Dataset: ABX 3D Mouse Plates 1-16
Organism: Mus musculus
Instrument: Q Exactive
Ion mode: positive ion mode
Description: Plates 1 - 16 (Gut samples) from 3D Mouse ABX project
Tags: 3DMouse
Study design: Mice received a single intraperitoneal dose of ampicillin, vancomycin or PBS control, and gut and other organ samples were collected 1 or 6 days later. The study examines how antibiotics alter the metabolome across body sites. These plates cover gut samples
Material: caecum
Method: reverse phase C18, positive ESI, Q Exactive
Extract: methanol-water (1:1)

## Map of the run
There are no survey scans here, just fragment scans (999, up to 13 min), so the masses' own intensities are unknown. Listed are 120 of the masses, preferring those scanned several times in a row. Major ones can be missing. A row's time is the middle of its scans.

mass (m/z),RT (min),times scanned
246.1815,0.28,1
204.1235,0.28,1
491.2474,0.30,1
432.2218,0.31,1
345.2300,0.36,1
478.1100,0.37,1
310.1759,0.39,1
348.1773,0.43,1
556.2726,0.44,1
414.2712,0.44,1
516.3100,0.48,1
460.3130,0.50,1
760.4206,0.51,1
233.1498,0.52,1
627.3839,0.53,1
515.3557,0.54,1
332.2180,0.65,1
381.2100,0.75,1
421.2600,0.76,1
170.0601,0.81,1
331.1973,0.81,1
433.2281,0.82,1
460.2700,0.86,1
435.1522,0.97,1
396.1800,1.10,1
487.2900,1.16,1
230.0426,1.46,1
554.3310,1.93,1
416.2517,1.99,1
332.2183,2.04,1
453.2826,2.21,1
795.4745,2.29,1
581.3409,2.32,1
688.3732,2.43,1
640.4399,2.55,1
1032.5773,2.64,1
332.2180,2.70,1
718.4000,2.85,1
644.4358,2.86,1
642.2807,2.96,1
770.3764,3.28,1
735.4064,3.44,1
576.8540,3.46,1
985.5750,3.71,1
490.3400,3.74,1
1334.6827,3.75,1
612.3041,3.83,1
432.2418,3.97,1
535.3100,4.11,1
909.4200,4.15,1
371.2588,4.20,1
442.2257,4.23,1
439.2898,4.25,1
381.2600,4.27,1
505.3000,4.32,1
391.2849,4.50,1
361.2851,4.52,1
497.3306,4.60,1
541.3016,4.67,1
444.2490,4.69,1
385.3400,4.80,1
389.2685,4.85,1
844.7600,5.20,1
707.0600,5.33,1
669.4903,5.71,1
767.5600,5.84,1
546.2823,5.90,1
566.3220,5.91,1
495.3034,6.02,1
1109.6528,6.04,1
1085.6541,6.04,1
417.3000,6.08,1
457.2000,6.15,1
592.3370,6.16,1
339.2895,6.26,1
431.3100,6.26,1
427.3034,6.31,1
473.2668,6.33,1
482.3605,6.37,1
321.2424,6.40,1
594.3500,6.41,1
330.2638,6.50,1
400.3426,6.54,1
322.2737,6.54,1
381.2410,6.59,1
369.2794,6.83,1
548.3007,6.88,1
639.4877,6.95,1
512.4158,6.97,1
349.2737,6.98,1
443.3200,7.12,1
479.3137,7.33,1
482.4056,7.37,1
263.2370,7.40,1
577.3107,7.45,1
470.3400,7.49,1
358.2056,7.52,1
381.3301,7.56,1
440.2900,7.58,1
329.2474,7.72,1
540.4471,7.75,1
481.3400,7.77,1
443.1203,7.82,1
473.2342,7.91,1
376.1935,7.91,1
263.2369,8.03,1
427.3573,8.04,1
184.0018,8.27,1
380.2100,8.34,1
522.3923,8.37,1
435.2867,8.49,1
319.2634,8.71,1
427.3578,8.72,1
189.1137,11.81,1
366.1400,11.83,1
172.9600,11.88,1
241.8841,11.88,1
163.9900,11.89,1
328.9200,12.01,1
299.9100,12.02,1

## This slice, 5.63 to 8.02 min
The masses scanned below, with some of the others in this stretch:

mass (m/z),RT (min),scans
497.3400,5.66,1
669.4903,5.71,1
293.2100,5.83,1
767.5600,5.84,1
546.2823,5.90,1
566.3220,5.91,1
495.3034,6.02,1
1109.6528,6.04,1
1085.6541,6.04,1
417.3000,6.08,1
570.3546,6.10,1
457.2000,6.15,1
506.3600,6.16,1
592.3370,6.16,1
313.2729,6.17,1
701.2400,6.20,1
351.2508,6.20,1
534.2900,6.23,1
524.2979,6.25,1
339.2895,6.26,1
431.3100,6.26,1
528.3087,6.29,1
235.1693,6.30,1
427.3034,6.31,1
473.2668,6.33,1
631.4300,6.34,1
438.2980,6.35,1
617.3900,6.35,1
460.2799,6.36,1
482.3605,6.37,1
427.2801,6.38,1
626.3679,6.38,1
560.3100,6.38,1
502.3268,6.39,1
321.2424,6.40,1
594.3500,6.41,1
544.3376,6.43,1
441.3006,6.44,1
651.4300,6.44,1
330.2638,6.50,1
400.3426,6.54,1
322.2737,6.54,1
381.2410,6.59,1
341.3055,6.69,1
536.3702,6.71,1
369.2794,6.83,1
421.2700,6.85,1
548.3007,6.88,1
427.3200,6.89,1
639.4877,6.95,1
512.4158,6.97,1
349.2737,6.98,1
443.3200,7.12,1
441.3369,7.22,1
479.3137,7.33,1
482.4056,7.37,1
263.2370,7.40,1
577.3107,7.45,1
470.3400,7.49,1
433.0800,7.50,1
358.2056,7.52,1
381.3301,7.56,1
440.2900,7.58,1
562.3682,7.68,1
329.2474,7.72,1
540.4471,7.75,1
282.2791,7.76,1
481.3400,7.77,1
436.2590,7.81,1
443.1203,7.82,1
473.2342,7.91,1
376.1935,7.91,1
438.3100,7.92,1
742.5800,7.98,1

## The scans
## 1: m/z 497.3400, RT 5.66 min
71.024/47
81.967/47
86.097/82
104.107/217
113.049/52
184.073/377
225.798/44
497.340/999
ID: By mass alone: 104.107 C5H14NO+, 86.097 C5H12N+, 71.024 C2H3N2O+. Commonly read as 104.107 (choline), though other structures fit. Ranked ion formulas (unconfirmed): C27H49N2O4S+ 0.11. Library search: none.

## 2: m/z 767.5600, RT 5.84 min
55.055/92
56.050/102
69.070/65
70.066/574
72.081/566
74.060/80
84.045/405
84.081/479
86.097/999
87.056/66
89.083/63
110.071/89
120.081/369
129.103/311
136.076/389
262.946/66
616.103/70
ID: By mass alone: 136.076 C8H10NO+, 129.103 C6H13N2O+, 120.081 C8H10N+, 110.071 C5H8N3+, 87.056 C3H7N2O+, 86.097 C5H12N+, 84.081 C5H10N+, 84.045 C4H6NO+, 74.060 C3H8NO+, 72.081 C4H10N+, 70.066 C4H8N+, 69.070 C5H9+, 56.050 C3H6N+, 55.055 C4H7+. Commonly read as 136.076 (tyrosine immonium), 120.081 (phenylalanine immonium), 86.097 (leucine or isoleucine immonium), though other structures fit. No confident formula. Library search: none.

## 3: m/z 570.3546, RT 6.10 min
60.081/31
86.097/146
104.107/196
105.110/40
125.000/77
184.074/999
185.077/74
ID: lysophosphatidylcholine; LPC 22:5; C30H52NO7P; [M+H]+.
Fragment ions:
184.074 C5H15NO4P+
125.000 C2H6O4P+
104.107 C5H14NO+
86.097 C5H12N+

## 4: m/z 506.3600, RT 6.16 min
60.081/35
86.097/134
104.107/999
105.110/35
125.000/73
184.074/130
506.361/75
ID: Likely the lipid LPC O-18:2 (C26H52NO6P, [M+H]+).
Fragment ions:
506.361 precursor
184.074 C5H15NO4P+
125.000 C2H6O4P+
104.107 C5H14NO+
86.097 C5H12N+

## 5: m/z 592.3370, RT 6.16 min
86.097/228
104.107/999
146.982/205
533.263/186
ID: Appears at about the same time as scan 3, and the two masses fit one molecule, C30H52NO7P, as [M+H]+ there and [M+Na]+ here. Likely the lipid LPC 22:5 (C30H52NO7P, [M+Na]+).
Fragment ions:
533.263 C27H43NaO7P+ (loss of C3H9N)
146.982 C2H5NaO4P+
104.107 C5H14NO+
86.097 C5H12N+

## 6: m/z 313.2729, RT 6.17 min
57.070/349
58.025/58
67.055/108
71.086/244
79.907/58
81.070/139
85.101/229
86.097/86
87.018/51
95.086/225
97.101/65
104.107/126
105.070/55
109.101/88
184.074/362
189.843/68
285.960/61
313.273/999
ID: By mass alone: 109.101 C8H13+, 105.070 C8H9+, 104.107 C5H14NO+, 97.101 C7H13+, 95.086 C7H11+, 86.097 C5H12N+, 85.101 C6H13+, 81.070 C6H9+, 71.086 C5H11+, 67.055 C5H7+, 57.070 C4H9+. Commonly read as 104.107 (choline), though other structures fit. No confident formula. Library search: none.

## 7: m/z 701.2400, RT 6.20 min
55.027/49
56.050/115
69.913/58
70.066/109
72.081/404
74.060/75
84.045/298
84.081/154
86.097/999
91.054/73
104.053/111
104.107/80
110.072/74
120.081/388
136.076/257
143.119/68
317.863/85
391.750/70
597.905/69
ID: By mass alone: 136.076 C8H10NO+, 120.081 C8H10N+, 104.107 C5H14NO+, 91.054 C7H7+, 86.097 C5H12N+, 84.081 C5H10N+, 84.045 C4H6NO+, 74.060 C3H8NO+, 72.081 C4H10N+, 70.066 C4H8N+, 56.050 C3H6N+. Commonly read as 136.076 (tyrosine immonium), 120.081 (phenylalanine immonium), 86.097 (leucine or isoleucine immonium), though other structures fit. No confident formula. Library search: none.

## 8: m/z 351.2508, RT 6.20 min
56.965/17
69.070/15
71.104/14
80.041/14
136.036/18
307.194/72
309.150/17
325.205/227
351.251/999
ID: Tentative composition C19H36NaO4+. A better scan would help confirm this.

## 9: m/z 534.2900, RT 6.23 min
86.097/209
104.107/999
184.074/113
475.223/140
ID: By mass alone: 104.107 C5H14NO+, 86.097 C5H12N+. Commonly read as 104.107 (choline), though other structures fit. No confident formula. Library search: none.

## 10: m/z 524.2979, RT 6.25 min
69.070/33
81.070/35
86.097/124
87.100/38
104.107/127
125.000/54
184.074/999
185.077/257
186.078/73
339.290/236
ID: Tentatively the lipid PC 16:1;O (C24H46NO9P, [M+H]+).
Fragment ions:
339.290 C21H39O3+
184.074 C5H15NO4P+
125.000 C2H6O4P+
104.107 C5H14NO+
86.097 C5H12N+

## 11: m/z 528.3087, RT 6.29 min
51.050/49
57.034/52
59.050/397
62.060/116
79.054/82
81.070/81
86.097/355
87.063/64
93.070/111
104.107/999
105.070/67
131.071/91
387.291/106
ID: Tentatively the lipid LPE 22:5 (C27H46NO7P, [M+H]+). A better scan would help confirm this.
Fragment ions:
387.291 C25H39O3+
131.071 C6H11O3+
105.070 C8H9+
104.107 C5H14NO+
93.070 C7H9+
86.097 C5H12N+
81.070 C6H9+
79.054 C6H7+
62.060 C2H8NO+
59.050 C3H7O+
57.034 C3H5O+

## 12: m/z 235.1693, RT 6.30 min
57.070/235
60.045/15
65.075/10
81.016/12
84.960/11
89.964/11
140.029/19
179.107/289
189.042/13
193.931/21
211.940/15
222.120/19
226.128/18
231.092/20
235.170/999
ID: Likely 3,5-Ditert-butyl-4-hydroxybenzaldehyde, CC(C)(C)c1cc(C=O)cc(C(C)(C)C)c1O (C15H22O2, [M+H]+).
Fragment ions:
235.170 precursor
179.107 C11H15O2+ (loss of C4H8)
57.070 C4H9+
Possible structures for C15H22O2 [M+H]+ (probability):
3,5-Ditert-butyl-4-hydroxybenzaldehyde, CC(C)(C)c1cc(C=O)cc(C(C)(C)C)c1O (0.75)
3,5-Di-tert-butylsalicylaldehyde, CC(C)(C)c1cc(C=O)c(O)c(C(C)(C)C)c1 (0.11)
none of these (0.14)

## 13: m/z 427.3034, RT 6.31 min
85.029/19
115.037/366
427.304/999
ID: Tentative composition C22H44NaO6+.
Fragment ions:
427.304 precursor
115.037 C3H8NaO3+
85.029 C4H5O2+
Possible structures for C22H44O6 [M+Na]+ (probability):
2-hexadecoxy-6-(hydroxymethyl)oxane-3,4,5-triol, CCCCCCCCCCCCCCCCOC1OC(CO)C(O)C(O)C1O (0.11)
none of these (0.89)

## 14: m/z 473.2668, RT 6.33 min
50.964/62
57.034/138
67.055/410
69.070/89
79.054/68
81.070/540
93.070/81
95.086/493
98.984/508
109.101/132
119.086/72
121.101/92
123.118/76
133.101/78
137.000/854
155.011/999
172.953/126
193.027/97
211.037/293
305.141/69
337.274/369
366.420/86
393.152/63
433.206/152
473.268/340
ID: By mass alone: 133.101 C10H13+, 123.118 C9H15+, 121.101 C9H13+, 119.086 C9H11+, 109.101 C8H13+, 95.086 C7H11+, 93.070 C7H9+, 81.070 C6H9+, 79.054 C6H7+, 69.070 C5H9+, 67.055 C5H7+, 57.034 C3H5O+. Ranked ion formulas (unconfirmed): C24H42O7P+ 0.36. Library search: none.

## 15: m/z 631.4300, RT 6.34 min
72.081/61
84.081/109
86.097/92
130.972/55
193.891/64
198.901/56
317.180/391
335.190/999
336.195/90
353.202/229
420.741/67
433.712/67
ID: By mass alone: 86.097 C5H12N+, 84.081 C5H10N+, 72.081 C4H10N+. No confident formula. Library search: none.

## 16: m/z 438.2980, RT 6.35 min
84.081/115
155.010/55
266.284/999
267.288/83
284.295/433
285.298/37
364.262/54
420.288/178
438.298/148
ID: C21H44NO6P, seen as [M+H]+: LPE O-16:1.
Fragment ions:
438.298 precursor
420.288 C21H43NO5P+ (loss of H2O)
364.262 C18H39NO4P+ (loss of C3H6O2)
284.295 C18H38NO+
266.284 C18H36N+
155.010 C3H8O5P+
84.081 C5H10N+

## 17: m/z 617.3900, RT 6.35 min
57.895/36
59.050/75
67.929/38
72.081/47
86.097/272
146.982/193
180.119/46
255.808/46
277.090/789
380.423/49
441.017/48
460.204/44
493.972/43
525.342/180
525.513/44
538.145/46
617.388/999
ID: By mass alone: 86.097 C5H12N+, 72.081 C4H10N+, 59.050 C3H7O+. Commonly read as 86.097 (leucine or isoleucine immonium), though other structures fit. No confident formula. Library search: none.

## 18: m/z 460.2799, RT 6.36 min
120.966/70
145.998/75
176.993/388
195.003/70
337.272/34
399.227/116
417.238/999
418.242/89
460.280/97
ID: Comes out with scan 16, and the two masses fit one molecule, C21H44NO6P, as [M+H]+ there and [M+Na]+ here. Tentatively the lipid LPE O-16:1 (C21H44NO6P, [M+Na]+).
Fragment ions:
460.280 precursor
417.238 C19H39NaO6P+ (loss of C2H5N)
399.227 C19H37NaO5P+ (loss of C2H7NO)
195.003 C3H9NaO6P+
176.993 C3H7NaO5P+
145.998 C2H6NNaO3P+

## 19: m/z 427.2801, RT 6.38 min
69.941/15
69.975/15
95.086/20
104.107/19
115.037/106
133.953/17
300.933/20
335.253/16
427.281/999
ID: By mass alone: 104.107 C5H14NO+, 95.086 C7H11+. Commonly read as 104.107 (choline), though other structures fit. No confident formula. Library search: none.

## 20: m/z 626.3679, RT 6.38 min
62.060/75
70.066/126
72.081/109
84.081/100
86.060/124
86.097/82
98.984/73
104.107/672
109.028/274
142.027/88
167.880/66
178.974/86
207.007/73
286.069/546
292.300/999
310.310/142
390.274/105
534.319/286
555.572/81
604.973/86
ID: By mass alone: 109.028 C6H5O2+, 104.107 C5H14NO+, 86.097 C5H12N+, 86.060 C4H8NO+, 84.081 C5H10N+, 72.081 C4H10N+, 70.066 C4H8N+, 62.060 C2H8NO+. Commonly read as 104.107 (choline), though other structures fit. No confident formula. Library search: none.

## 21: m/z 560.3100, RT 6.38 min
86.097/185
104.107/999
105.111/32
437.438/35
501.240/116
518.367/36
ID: Likely the lipid LPC 18:1 (C26H52NO7P, [M+K]+).
Fragment ions:
501.240 C23H43KO7P+ (loss of C3H9N)
104.107 C5H14NO+
86.097 C5H12N+

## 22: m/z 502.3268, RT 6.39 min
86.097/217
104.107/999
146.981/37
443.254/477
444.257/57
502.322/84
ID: C24H50NNaO6P+; most likely C24H50NO6P as [M+Na]+. No structure assigned.
Fragment ions:
502.322 precursor
443.254 C21H41NaO6P+ (loss of C3H9N)
104.107 C5H14NO+
86.097 C5H12N+

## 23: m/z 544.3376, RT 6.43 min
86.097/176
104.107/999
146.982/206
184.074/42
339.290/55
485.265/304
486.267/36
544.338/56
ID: Comes out with scan 21, and the two masses fit one molecule, C26H52NO7P, as [M+K]+ there and [M+Na]+ here. LPC 18:1, C26H52NO7P, [M+Na]+ (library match).
Fragment ions:
544.338 precursor
485.265 C23H43NaO7P+ (loss of C3H9N)
339.290 C21H39O3+
146.982 C2H5NaO4P+
104.107 C5H14NO+
86.097 C5H12N+

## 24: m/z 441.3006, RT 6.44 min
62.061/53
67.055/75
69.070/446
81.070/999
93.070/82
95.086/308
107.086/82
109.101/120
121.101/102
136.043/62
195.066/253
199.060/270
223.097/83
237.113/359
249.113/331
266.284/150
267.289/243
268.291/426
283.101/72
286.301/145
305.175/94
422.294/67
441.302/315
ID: C28H41O4+; most likely C28H40O4 as [M+H]+. No structure assigned. A better scan would help confirm this.
Fragment ions:
441.302 precursor
305.175 C18H25O4+
249.113 C14H17O4+
237.113 C13H17O4+
223.097 C12H15O4+
195.066 C10H11O4+
121.101 C9H13+
109.101 C8H13+
107.086 C8H11+
95.086 C7H11+
93.070 C7H9+
81.070 C6H9+
69.070 C5H9+
67.055 C5H7+
Possible structures for C28H40O4 [M+H]+ (probability):
CC(C)=CCCC(C)=CCC1(CC=C(C)C)C(=O)C(CC=C(C)C)=C(O)C(C(=O)O)=C1C (0.04)
CC(=O)C1=C(O)C2(CC=C(C)C)CC(CC=C(C)C)C(C)(C)C(CC=C(C)C)(C1=O)C2=O (0.03)
CC(C)=CCC(=O)C1=C(O)C2(C)CC(CC=C(C)C)C(C)(C)C(CC=C(C)C)(C1=O)C2=O (0.03)
CC(=O)c1c(O)cc(OCC=C(C)CCC=C(C)C)c(CC=C(C)CCC=C(C)C)c1O (0.03)
none of these (0.87)

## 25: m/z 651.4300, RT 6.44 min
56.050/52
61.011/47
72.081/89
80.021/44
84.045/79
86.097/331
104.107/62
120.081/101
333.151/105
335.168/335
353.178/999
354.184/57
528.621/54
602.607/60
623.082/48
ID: By mass alone: 120.081 C8H10N+, 104.107 C5H14NO+, 86.097 C5H12N+, 84.045 C4H6NO+, 72.081 C4H10N+, 56.050 C3H6N+. Commonly read as 86.097 (leucine or isoleucine immonium), though other structures fit. No confident formula. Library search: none.

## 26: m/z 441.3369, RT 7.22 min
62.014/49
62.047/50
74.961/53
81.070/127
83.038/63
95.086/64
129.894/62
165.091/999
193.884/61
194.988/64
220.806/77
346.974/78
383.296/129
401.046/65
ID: Tentative composition C29H45O3+.
Fragment ions:
383.296 C26H39O2+ (loss of C3H6O)
165.091 C10H13O2+
95.086 C7H11+
81.070 C6H9+
Possible structures for C29H44O3 [M+H]+ (probability):
13'-hydroxy-alpha-tocotrienol, CC(=CCCC(C)=CCCC(C)=CCCC1(C)CCc2c(C)c(O)c(C)c(C)c2O1)CO (0.10)
none of these (0.90)

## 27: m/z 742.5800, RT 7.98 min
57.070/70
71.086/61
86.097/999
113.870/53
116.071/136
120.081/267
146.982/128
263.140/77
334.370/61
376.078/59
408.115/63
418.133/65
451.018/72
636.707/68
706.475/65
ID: By mass alone: 120.081 C8H10N+, 116.071 C5H10NO2+, 86.097 C5H12N+, 71.086 C5H11+, 57.070 C4H9+. Commonly read as 120.081 (phenylalanine immonium), 86.097 (leucine or isoleucine immonium), though other structures fit. Ranked ion formulas (unconfirmed): C40H81NNaO9+ 0.36. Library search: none.

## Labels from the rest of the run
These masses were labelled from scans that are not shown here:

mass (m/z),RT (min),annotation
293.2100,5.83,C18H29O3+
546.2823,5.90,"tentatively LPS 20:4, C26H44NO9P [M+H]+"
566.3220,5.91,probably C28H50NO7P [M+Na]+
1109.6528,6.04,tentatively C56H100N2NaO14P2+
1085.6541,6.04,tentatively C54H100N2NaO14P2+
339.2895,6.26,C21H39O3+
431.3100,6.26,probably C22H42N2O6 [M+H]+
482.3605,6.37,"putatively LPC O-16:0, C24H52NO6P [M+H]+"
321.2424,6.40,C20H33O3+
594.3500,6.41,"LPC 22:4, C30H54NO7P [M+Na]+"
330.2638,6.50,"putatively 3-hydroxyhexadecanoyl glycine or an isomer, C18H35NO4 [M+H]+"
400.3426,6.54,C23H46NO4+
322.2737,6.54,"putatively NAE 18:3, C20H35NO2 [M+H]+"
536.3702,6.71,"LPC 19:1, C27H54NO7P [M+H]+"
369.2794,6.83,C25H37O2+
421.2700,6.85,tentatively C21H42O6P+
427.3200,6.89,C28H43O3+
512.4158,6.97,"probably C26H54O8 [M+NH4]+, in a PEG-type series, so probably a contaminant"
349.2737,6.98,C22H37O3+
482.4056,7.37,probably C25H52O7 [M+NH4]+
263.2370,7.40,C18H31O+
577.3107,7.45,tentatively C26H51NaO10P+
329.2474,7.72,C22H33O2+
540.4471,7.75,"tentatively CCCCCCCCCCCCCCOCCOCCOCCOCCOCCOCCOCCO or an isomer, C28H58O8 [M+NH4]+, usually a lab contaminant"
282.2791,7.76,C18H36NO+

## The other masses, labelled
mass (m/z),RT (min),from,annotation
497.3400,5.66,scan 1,unknown
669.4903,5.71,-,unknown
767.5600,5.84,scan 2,unknown
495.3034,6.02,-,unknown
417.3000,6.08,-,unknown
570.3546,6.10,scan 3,"LPC 22:5, C30H52NO7P [M+H]+"
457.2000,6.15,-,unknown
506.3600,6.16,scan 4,"likely LPC O-18:2, C26H52NO6P [M+H]+"
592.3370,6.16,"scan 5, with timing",probably [M+Na]+ of the molecule that gives 570.3546 (LPC 22:5)
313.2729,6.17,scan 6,unknown
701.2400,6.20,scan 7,unknown
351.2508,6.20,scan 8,tentatively C19H36NaO4+
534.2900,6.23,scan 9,unknown
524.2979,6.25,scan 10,"tentatively PC 16:1;O, C24H46NO9P [M+H]+"
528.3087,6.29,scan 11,"tentatively LPE 22:5, C27H46NO7P [M+H]+"
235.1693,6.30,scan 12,"likely 3,5-Ditert-butyl-4-hydroxybenzaldehyde, C15H22O2 [M+H]+, usually a lab contaminant"
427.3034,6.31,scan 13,tentatively C22H44NaO6+
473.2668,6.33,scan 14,unknown
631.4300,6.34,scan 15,unknown
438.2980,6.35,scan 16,"putatively LPE O-16:1, C21H44NO6P [M+H]+"
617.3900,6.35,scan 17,unknown
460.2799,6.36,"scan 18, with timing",probably [M+Na]+ of the molecule that gives 438.2980 (putatively LPE O-16:1)
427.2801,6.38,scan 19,unknown
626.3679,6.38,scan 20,unknown
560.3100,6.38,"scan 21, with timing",probably [M+K]+ of the molecule that gives 544.3376 (putatively LPC 18:1)
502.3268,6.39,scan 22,probably C24H50NO6P [M+Na]+
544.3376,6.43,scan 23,"putatively LPC 18:1, C26H52NO7P [M+Na]+"
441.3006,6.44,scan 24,probably C28H40O4 [M+H]+
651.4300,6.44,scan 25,unknown
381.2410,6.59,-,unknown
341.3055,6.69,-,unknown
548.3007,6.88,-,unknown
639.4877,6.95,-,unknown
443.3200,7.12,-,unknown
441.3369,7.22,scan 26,tentatively C29H45O3+
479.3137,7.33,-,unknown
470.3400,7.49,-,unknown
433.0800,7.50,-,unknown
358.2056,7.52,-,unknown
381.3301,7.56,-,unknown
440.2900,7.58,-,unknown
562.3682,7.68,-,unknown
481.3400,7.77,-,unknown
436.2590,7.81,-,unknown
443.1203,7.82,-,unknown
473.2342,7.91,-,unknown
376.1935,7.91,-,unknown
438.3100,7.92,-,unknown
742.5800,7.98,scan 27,unknown

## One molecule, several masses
- At 6.10 min, 2 masses probably come from one molecule, LPC 22:5 (C30H52NO7P): 570.3546 [M+H]+ and 592.3370 [M+Na]+.
- At 6.35 min, 2 masses probably come from one molecule, putatively LPE O-16:1 (C21H44NO6P): 438.2980 [M+H]+ and 460.2799 [M+Na]+.
- At 6.43 min, 2 masses probably come from one molecule, putatively LPC 18:1 (C26H52NO7P): 544.3376 [M+Na]+ and 560.3100 [M+K]+.